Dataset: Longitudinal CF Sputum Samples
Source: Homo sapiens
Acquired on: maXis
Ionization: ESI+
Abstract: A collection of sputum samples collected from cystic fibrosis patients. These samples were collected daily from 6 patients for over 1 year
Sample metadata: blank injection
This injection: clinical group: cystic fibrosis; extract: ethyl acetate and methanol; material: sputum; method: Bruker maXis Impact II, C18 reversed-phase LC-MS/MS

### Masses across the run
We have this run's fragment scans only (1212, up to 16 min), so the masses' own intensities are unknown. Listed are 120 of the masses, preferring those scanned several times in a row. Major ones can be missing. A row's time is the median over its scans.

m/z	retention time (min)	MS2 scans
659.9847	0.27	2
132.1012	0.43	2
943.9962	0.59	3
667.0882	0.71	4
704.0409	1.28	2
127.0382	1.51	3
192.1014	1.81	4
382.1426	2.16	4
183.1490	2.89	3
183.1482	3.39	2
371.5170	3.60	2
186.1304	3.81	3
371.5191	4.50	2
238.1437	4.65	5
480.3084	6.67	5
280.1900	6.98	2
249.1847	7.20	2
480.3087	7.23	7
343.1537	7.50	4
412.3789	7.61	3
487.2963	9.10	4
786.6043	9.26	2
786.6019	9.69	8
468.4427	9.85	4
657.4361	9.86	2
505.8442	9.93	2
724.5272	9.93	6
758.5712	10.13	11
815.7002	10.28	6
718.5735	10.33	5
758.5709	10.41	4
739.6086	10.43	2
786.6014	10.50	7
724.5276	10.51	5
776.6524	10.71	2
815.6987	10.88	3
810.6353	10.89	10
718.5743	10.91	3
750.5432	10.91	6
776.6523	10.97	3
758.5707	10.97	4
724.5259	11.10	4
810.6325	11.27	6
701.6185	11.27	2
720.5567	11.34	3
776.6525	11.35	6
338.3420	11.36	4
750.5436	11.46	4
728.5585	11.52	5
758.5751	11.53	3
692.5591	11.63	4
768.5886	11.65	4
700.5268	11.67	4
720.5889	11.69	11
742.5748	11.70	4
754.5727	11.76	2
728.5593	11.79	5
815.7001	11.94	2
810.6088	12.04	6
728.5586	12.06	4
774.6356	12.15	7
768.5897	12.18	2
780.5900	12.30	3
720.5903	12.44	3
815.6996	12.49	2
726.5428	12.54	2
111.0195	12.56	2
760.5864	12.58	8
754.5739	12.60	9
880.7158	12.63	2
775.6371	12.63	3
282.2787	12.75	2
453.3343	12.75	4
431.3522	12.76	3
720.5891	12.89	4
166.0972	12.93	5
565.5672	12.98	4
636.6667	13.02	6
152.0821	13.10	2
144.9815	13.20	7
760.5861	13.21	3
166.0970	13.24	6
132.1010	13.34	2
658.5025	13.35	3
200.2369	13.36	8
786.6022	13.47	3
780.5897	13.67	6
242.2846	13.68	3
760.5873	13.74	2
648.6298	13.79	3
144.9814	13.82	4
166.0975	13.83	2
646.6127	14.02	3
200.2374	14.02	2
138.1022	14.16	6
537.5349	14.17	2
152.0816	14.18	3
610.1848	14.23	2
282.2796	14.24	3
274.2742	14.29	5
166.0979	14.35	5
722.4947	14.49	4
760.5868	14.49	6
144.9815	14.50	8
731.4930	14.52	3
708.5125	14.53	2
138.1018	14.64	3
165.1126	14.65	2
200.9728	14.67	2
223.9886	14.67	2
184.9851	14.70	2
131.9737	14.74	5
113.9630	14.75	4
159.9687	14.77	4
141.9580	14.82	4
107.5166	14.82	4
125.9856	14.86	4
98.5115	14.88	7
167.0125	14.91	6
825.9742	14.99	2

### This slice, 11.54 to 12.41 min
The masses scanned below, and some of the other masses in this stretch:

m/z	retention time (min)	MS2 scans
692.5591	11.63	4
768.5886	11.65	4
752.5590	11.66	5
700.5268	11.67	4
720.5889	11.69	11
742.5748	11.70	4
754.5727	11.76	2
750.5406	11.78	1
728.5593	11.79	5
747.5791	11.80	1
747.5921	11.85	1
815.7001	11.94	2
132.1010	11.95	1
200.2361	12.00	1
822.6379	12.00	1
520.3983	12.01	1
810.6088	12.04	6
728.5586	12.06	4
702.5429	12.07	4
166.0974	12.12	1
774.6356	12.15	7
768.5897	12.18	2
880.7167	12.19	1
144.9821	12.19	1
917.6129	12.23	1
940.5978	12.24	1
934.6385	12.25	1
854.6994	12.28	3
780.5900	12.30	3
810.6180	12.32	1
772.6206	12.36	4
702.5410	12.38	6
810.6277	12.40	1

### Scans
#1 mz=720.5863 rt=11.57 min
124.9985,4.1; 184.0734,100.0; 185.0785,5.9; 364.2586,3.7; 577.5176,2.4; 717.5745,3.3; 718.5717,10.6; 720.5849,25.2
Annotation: Level 3: PC O-32:0 | C40H82NO7P | [M+H]+.
Peak formulas, by exact mass: 720.5849: C40H83NO7P+ precursor; 184.0734: C5H15NO4P+; 124.9985: C2H6O4P+

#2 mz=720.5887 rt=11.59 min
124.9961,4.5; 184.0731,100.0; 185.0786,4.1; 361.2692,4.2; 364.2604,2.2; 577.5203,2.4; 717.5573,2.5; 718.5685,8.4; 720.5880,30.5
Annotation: ether phosphatidylcholine; PC O-32:0; C40H82NO7P; [M+H]+.
Peak formulas, by exact mass: 720.5880: C40H83NO7P+ precursor; 184.0731: C5H15NO4P+

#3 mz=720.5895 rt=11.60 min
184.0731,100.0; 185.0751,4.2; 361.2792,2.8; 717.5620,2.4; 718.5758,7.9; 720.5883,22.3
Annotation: [M+H]+ of PC O-32:0, C40H82NO7P (rule-based lipid annotation).
Peak formulas, by exact mass: 720.5883: C40H83NO7P+ precursor; 184.0731: C5H15NO4P+

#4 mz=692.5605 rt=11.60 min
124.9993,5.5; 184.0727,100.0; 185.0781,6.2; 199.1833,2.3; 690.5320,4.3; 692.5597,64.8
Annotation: ether phosphatidylcholine; PC O-30:0; C38H78NO7P; [M+H]+.
Peak formulas, by exact mass: 692.5597: C38H79NO7P+ precursor; 184.0727: C5H15NO4P+; 124.9993: C2H6O4P+

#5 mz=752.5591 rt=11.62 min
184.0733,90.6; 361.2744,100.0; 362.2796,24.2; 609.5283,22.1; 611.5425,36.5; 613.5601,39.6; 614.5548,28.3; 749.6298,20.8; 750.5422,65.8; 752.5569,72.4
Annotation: Ion formula C43H79NO7P+; adduct and structure open. Likely class: Glycerophospholipids.
Peak formulas, by exact mass: 752.5569: C43H79NO7P+ precursor; 611.5425: C41H71O3+ loss of C2H8NO4P; 361.2744: C23H37O3+; 184.0733: C5H15NO4P+

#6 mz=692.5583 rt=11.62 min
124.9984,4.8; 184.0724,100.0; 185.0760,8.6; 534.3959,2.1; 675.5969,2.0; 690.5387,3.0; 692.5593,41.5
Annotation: Lipid: PC O-30:0 (C38H78NO7P, [M+H]+).
Peak formulas, by exact mass: 692.5593: C38H79NO7P+ precursor; 184.0724: C5H15NO4P+; 124.9984: C2H6O4P+

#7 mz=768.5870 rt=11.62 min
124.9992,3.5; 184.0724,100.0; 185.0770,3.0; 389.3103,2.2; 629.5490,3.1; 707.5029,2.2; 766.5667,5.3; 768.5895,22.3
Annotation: [M+H]+ of PC O-36:4, C44H82NO7P (rule-based lipid annotation).
Peak formulas, by exact mass: 768.5895: C44H83NO7P+ precursor; 184.0724: C5H15NO4P+

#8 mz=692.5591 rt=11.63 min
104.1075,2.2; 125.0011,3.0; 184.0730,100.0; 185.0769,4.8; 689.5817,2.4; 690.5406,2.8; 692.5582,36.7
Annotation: Lipid: PC O-30:0 (C38H78NO7P, [M+H]+). Sum composition; the individual chains are not resolved.
Peak formulas, by exact mass: 692.5582: C38H79NO7P+ precursor; 184.0730: C5H15NO4P+

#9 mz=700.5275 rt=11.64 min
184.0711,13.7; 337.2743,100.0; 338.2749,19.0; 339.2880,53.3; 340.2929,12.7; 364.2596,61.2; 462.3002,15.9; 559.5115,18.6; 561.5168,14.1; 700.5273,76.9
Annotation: Ion formula C39H75NO7P+; adduct and structure open. Likely class: Glycerophospholipids.
Peak formulas, by exact mass: 700.5273: C39H75NO7P+ precursor; 559.5115: C37H67O3+ loss of C2H8NO4P; 462.3002: C23H45NO6P+; 339.2880: C21H39O3+; 337.2743: C21H37O3+; 184.0711: C5H15NO4P+

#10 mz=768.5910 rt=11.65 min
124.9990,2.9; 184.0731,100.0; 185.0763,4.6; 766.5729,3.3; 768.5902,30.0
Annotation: [M+H]+ of PC O-36:4, C44H82NO7P (rule-based lipid annotation).
Peak formulas, by exact mass: 768.5902: C44H83NO7P+ precursor; 184.0731: C5H15NO4P+

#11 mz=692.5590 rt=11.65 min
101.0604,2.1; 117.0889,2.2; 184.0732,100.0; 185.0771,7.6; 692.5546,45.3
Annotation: [M+H]+ of PC O-30:0, C38H78NO7P (rule-based lipid annotation).
Peak formulas, by exact mass: 692.5546: C38H79NO7P+ precursor; 184.0732: C5H15NO4P+

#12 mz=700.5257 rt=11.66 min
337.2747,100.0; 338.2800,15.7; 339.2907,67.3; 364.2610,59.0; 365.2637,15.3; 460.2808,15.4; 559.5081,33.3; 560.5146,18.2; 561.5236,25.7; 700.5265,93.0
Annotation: Ion formula C39H75NO7P+; adduct and structure open. Likely class: Glycerophospholipids.
Peak formulas, by exact mass: 700.5265: C39H75NO7P+ precursor; 561.5236: C37H69O3+ loss of C2H6NO4P; 560.5146: C33H71NO3P+ loss of C6H4O4; 559.5081: C37H67O3+ loss of C2H8NO4P; 460.2808: C23H43NO6P+; 337.2747: C21H37O3+

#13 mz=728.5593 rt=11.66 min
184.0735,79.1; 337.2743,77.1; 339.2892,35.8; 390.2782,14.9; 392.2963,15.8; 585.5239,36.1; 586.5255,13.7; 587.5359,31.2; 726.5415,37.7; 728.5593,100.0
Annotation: Ion formula C41H79NO7P+; adduct and structure open. Likely class: Glycerophospholipids.
Peak formulas, by exact mass: 728.5593: C41H79NO7P+ precursor; 587.5359: C39H71O3+ loss of C2H8NO4P; 585.5239: C39H69O3+; 339.2892: C21H39O3+; 337.2743: C21H37O3+

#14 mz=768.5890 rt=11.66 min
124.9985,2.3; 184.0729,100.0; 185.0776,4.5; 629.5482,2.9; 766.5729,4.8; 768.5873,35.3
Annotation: Lipid: PC O-36:4 (C44H82NO7P, [M+H]+).
Peak formulas, by exact mass: 768.5873: C44H83NO7P+ precursor; 184.0729: C5H15NO4P+

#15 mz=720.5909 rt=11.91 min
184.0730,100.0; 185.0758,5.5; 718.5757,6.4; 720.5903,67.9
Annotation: [M+H]+ of PC O-32:0, C40H82NO7P.
Peak formulas, by exact mass: 720.5903: C40H83NO7P+ precursor; 184.0730: C5H15NO4P+

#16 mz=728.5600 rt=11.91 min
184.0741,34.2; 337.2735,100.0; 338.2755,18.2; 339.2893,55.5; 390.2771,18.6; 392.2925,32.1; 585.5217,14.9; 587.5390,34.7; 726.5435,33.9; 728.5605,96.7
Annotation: Ion formula C41H79NO7P+; adduct and structure open. Likely class: Glycerophospholipids.
Peak formulas, by exact mass: 728.5605: C41H79NO7P+ precursor; 587.5390: C39H71O3+ loss of C2H8NO4P; 585.5217: C39H69O3+; 339.2893: C21H39O3+; 337.2735: C21H37O3+

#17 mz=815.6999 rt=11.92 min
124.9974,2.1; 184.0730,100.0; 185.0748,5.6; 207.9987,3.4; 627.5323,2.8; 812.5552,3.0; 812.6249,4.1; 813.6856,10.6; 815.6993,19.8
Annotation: Fragments are those of a sphingomyelin. Mass fits SM 42:1;O2, C47H95N2O6P, as [M+H]+. Only the total of carbons and double bonds is known.
Peak formulas, by exact mass: 815.6993: C47H96N2O6P+ precursor; 184.0730: C5H15NO4P+

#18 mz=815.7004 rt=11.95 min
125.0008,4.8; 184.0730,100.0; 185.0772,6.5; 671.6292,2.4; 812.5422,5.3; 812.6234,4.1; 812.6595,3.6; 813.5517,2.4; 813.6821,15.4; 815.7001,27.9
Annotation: [M+H]+ of SM 42:1;O2, C47H95N2O6P (rule-based lipid annotation).
Peak formulas, by exact mass: 815.7001: C47H96N2O6P+ precursor; 184.0730: C5H15NO4P+; 125.0008: C2H6O4P+

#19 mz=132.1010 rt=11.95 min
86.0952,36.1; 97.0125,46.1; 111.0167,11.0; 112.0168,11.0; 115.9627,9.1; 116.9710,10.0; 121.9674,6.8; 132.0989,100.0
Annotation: Losses from the precursor: CH2O2 to 86.0952.

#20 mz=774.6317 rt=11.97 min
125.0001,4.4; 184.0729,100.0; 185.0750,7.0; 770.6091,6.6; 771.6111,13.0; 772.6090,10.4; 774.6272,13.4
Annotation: Lipid: PC O-36:1 (C44H88NO7P, [M+H]+).
Peak formulas, by exact mass: 774.6272: C44H89NO7P+ precursor; 184.0729: C5H15NO4P+; 125.0001: C2H6O4P+

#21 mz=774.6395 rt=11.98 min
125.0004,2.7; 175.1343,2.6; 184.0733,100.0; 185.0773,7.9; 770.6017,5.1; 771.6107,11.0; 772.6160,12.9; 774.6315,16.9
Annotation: ether phosphatidylcholine; PC O-36:1; C44H88NO7P; [M+H]+.
Peak formulas, by exact mass: 774.6315: C44H89NO7P+ precursor; 184.0733: C5H15NO4P+

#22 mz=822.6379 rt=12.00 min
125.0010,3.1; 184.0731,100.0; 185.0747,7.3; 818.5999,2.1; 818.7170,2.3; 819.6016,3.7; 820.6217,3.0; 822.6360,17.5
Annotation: [M+H]+ of PC O-40:5, C48H88NO7P (rule-based lipid annotation).
Peak formulas, by exact mass: 822.6360: C48H89NO7P+ precursor; 184.0731: C5H15NO4P+

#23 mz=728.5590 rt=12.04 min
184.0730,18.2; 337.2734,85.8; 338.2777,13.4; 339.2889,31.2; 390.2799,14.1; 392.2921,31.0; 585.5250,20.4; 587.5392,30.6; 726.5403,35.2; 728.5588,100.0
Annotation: Ion formula C41H79NO7P+; adduct and structure open. Likely class: Glycerophospholipids.
Peak formulas, by exact mass: 728.5588: C41H79NO7P+ precursor; 587.5392: C39H71O3+ loss of C2H8NO4P; 585.5250: C39H69O3+; 390.2799: C27H36NO+; 339.2889: C21H39O3+; 337.2734: C21H37O3+; 184.0730: C5H15NO4P+

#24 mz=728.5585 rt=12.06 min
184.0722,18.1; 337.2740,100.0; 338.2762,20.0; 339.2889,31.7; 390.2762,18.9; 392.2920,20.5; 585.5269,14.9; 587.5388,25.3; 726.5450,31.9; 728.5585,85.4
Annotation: Ion formula C41H79NO7P+; adduct and structure open. Likely class: Glycerophospholipids.
Peak formulas, by exact mass: 728.5585: C41H79NO7P+ precursor; 587.5388: C39H71O3+ loss of C2H8NO4P; 585.5269: C39H69O3+; 339.2889: C21H39O3+; 337.2740: C21H37O3+; 184.0722: C5H15NO4P+

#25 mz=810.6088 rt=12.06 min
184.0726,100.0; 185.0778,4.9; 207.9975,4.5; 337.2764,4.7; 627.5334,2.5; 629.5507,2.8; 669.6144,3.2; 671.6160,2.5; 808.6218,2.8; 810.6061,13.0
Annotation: Ion C46H85NO8P+, likely [M+H]+ of C46H84NO8P; structure open. Likely class: Glycerophospholipids.
Peak formulas, by exact mass: 810.6061: C46H85NO8P+ precursor; 184.0726: C5H15NO4P+

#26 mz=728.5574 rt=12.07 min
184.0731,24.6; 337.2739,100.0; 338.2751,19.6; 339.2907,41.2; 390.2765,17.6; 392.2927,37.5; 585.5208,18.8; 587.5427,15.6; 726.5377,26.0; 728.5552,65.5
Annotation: Ion formula C41H79NO7P+; adduct and structure open. Likely class: Glycerophospholipids.
Peak formulas, by exact mass: 728.5552: C41H79NO7P+ precursor; 587.5427: C39H71O3+ loss of C2H8NO4P; 585.5208: C39H69O3+; 337.2739: C21H37O3+; 184.0731: C5H15NO4P+

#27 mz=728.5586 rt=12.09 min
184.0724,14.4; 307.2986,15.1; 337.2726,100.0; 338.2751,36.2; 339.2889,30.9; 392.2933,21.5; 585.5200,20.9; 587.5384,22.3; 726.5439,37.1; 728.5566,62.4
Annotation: Ion formula C41H79NO7P+; adduct and structure open. Likely class: Glycerophospholipids.
Peak formulas, by exact mass: 728.5566: C41H79NO7P+ precursor; 587.5384: C39H71O3+ loss of C2H8NO4P; 585.5200: C39H69O3+; 339.2889: C21H39O3+; 337.2726: C21H37O3+; 307.2986: C21H39O+; 184.0724: C5H15NO4P+

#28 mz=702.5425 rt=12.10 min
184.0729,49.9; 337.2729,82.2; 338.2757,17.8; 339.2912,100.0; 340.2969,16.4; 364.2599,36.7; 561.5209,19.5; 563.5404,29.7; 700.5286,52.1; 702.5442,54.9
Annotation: Ion formula C39H77NO7P+; adduct and structure open. Likely class: Glycerophospholipids.
Peak formulas, by exact mass: 702.5442: C39H77NO7P+ precursor; 563.5404: C37H71O3+ loss of C2H6NO4P; 561.5209: C37H69O3+ loss of C2H8NO4P; 337.2729: C21H37O3+; 184.0729: C5H15NO4P+

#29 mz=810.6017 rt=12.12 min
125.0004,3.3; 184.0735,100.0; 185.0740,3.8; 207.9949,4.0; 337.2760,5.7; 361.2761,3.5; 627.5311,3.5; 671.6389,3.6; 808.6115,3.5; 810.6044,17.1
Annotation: Fragments are those of a phosphatidylcholine. Mass fits PC 38:4, C46H84NO8P, as [M+H]+.

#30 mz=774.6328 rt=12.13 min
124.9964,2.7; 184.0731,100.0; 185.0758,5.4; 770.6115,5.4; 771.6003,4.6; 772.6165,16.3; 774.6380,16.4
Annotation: [M+H]+ of PC O-36:1, C44H88NO7P (rule-based lipid annotation). Sum composition; the individual chains are not resolved.
Peak formulas, by exact mass: 774.6380: C44H89NO7P+ precursor; 184.0731: C5H15NO4P+

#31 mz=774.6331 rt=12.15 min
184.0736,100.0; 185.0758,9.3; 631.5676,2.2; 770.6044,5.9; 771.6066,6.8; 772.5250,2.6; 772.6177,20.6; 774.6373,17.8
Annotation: ether phosphatidylcholine; PC O-36:1; C44H88NO7P; [M+H]+.

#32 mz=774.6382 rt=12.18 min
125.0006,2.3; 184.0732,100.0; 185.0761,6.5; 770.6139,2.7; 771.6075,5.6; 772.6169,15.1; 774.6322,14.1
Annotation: Lipid: PC O-36:1 (C44H88NO7P, [M+H]+).
Peak formulas, by exact mass: 774.6322: C44H89NO7P+ precursor; 184.0732: C5H15NO4P+

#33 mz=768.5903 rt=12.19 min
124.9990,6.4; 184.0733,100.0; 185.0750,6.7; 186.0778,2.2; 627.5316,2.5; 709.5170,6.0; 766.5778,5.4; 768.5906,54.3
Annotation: [M+H]+ of PC O-36:4, C44H82NO7P.
Peak formulas, by exact mass: 768.5906: C44H83NO7P+ precursor; 709.5170: C41H74O7P+ loss of C3H9N; 184.0733: C5H15NO4P+; 124.9990: C2H6O4P+

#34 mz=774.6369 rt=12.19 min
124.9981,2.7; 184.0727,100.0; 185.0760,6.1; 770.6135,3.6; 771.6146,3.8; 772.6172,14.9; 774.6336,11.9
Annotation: Level 3: PC O-36:1 | C44H88NO7P | [M+H]+.
Peak formulas, by exact mass: 774.6336: C44H89NO7P+ precursor; 184.0727: C5H15NO4P+

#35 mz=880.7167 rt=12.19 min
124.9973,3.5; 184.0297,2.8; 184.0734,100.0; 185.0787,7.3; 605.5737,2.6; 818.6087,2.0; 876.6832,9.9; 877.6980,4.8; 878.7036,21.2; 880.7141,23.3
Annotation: Lipid: PC O-44:4 (C52H98NO7P, [M+H]+).
Peak formulas, by exact mass: 880.7141: C52H99NO7P+ precursor; 184.0734: C5H15NO4P+

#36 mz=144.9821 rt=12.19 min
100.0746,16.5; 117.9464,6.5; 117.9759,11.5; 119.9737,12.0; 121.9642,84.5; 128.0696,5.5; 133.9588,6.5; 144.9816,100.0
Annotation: Likely inorganic or metal-containing ion.

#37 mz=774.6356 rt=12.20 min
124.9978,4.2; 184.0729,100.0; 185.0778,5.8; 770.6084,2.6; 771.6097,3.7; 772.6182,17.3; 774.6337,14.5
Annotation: Level 3: PC O-36:1 | C44H88NO7P | [M+H]+.
Peak formulas, by exact mass: 774.6337: C44H89NO7P+ precursor; 184.0729: C5H15NO4P+

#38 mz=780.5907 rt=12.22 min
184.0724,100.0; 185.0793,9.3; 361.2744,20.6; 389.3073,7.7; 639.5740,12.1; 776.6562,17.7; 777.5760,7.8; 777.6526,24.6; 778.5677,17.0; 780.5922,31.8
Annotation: Best ion formula, uncertain: C45H83NO7P+. Likely class: Glycerophospholipids.
Peak formulas, by exact mass: 780.5922: C45H83NO7P+ precursor; 639.5740: C43H75O3+ loss of C2H8NO4P; 361.2744: C23H37O3+; 185.0793: C9H13O4+; 184.0724: C5H15NO4P+

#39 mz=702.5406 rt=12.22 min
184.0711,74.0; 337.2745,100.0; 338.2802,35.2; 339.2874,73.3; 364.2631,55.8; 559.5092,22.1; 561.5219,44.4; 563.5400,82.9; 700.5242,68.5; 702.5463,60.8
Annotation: Best ion formula, uncertain: C39H77NO7P+. Likely class: Glycerophospholipids.
Peak formulas, by exact mass: 702.5463: C39H77NO7P+ precursor; 563.5400: C37H71O3+ loss of C2H6NO4P; 561.5219: C37H69O3+ loss of C2H8NO4P; 559.5092: C37H67O3+; 339.2874: C21H39O3+; 337.2745: C21H37O3+; 184.0711: C5H15NO4P+

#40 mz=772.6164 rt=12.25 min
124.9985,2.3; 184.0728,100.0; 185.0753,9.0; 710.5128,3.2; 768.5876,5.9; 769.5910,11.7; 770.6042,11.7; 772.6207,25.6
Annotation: Level 3: PC O-36:2 | C44H86NO7P | [M+H]+.
Peak formulas, by exact mass: 772.6207: C44H87NO7P+ precursor; 184.0728: C5H15NO4P+

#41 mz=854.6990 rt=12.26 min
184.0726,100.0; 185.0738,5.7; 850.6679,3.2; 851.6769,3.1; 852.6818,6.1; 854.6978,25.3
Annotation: ether phosphatidylcholine; PC O-42:3; C50H96NO7P; [M+H]+.
Peak formulas, by exact mass: 854.6978: C50H97NO7P+ precursor; 184.0726: C5H15NO4P+

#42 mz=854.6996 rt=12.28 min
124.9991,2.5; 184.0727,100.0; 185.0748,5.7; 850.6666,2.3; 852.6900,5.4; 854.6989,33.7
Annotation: Lipid: PC O-42:3 (C50H96NO7P, [M+H]+).
Peak formulas, by exact mass: 854.6989: C50H97NO7P+ precursor; 184.0727: C5H15NO4P+

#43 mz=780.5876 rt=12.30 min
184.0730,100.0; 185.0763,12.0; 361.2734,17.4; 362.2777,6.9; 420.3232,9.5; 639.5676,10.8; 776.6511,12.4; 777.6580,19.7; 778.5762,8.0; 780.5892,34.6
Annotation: Ion formula C45H83NO7P+; adduct and structure open. Likely class: Glycerophospholipids.
Peak formulas, by exact mass: 780.5892: C45H83NO7P+ precursor; 639.5676: C43H75O3+ loss of C2H8NO4P; 361.2734: C23H37O3+; 184.0730: C5H15NO4P+

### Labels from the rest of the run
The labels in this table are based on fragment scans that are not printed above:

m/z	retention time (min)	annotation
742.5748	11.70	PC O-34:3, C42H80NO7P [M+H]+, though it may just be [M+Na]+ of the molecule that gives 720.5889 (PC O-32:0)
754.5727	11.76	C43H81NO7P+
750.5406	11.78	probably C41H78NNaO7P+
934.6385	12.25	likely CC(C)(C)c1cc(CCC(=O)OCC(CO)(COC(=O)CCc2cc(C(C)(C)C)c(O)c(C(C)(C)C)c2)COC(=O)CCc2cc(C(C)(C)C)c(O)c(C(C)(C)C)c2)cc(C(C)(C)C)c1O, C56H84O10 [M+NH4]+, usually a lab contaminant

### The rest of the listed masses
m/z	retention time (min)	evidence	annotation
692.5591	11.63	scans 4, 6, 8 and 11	PC O-30:0, C38H78NO7P [M+H]+
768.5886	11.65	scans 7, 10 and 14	PC O-36:4, C44H82NO7P [M+H]+
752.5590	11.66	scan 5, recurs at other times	C43H79NO7P+ (perhaps background, or a peak's tail)
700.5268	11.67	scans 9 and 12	C39H75NO7P+
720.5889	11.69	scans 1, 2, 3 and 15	PC O-32:0, C40H82NO7P [M+H]+
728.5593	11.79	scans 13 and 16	C41H79NO7P+
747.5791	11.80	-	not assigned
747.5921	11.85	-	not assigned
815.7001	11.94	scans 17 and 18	SM 42:1;O2, C47H95N2O6P [M+H]+
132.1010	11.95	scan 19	not assigned
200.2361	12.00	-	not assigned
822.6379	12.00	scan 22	PC O-40:5, C48H88NO7P [M+H]+
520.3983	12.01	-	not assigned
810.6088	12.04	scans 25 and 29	PC 38:4, C46H84NO8P [M+H]+
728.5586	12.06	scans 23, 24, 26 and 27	C41H79NO7P+
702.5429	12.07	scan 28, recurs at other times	C39H77NO7P+ (perhaps background, or a peak's tail)
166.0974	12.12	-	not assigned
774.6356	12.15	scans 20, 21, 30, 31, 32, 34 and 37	PC O-36:1, C44H88NO7P [M+H]+
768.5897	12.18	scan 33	PC O-36:4, C44H82NO7P [M+H]+
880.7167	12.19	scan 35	PC O-44:4, C52H98NO7P [M+H]+
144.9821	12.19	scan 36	probably an inorganic or metal-containing ion
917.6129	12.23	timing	probably [M+H]+ of the molecule that gives 934.6385 (C56H84O10), usually a lab contaminant
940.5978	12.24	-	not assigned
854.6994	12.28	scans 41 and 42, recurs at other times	PC O-42:3, C50H96NO7P [M+H]+ (perhaps background, or a peak's tail)
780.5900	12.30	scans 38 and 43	tentatively C45H83NO7P+
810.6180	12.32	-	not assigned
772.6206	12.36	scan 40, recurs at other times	PC O-36:2, C44H86NO7P [M+H]+ (perhaps background, or a peak's tail)
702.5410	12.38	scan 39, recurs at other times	tentatively C39H77NO7P+ (perhaps background, or a peak's tail)
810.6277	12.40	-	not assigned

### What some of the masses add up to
- At 12.25 min, 2 masses probably come from one molecule, likely CC(C)(C)c1cc(CCC(=O)OCC(CO)(COC(=O)CCc2cc(C(C)(C)C)c(O)c(C(C)(C)C)c2)COC(=O)CCc2cc(C(C)(C)C)c(O)c(C(C)(C)C)c2)cc(C(C)(C)C)c1O (C56H84O10), usually a lab contaminant: 934.6385 [M+NH4]+ and 917.6129 [M+H]+.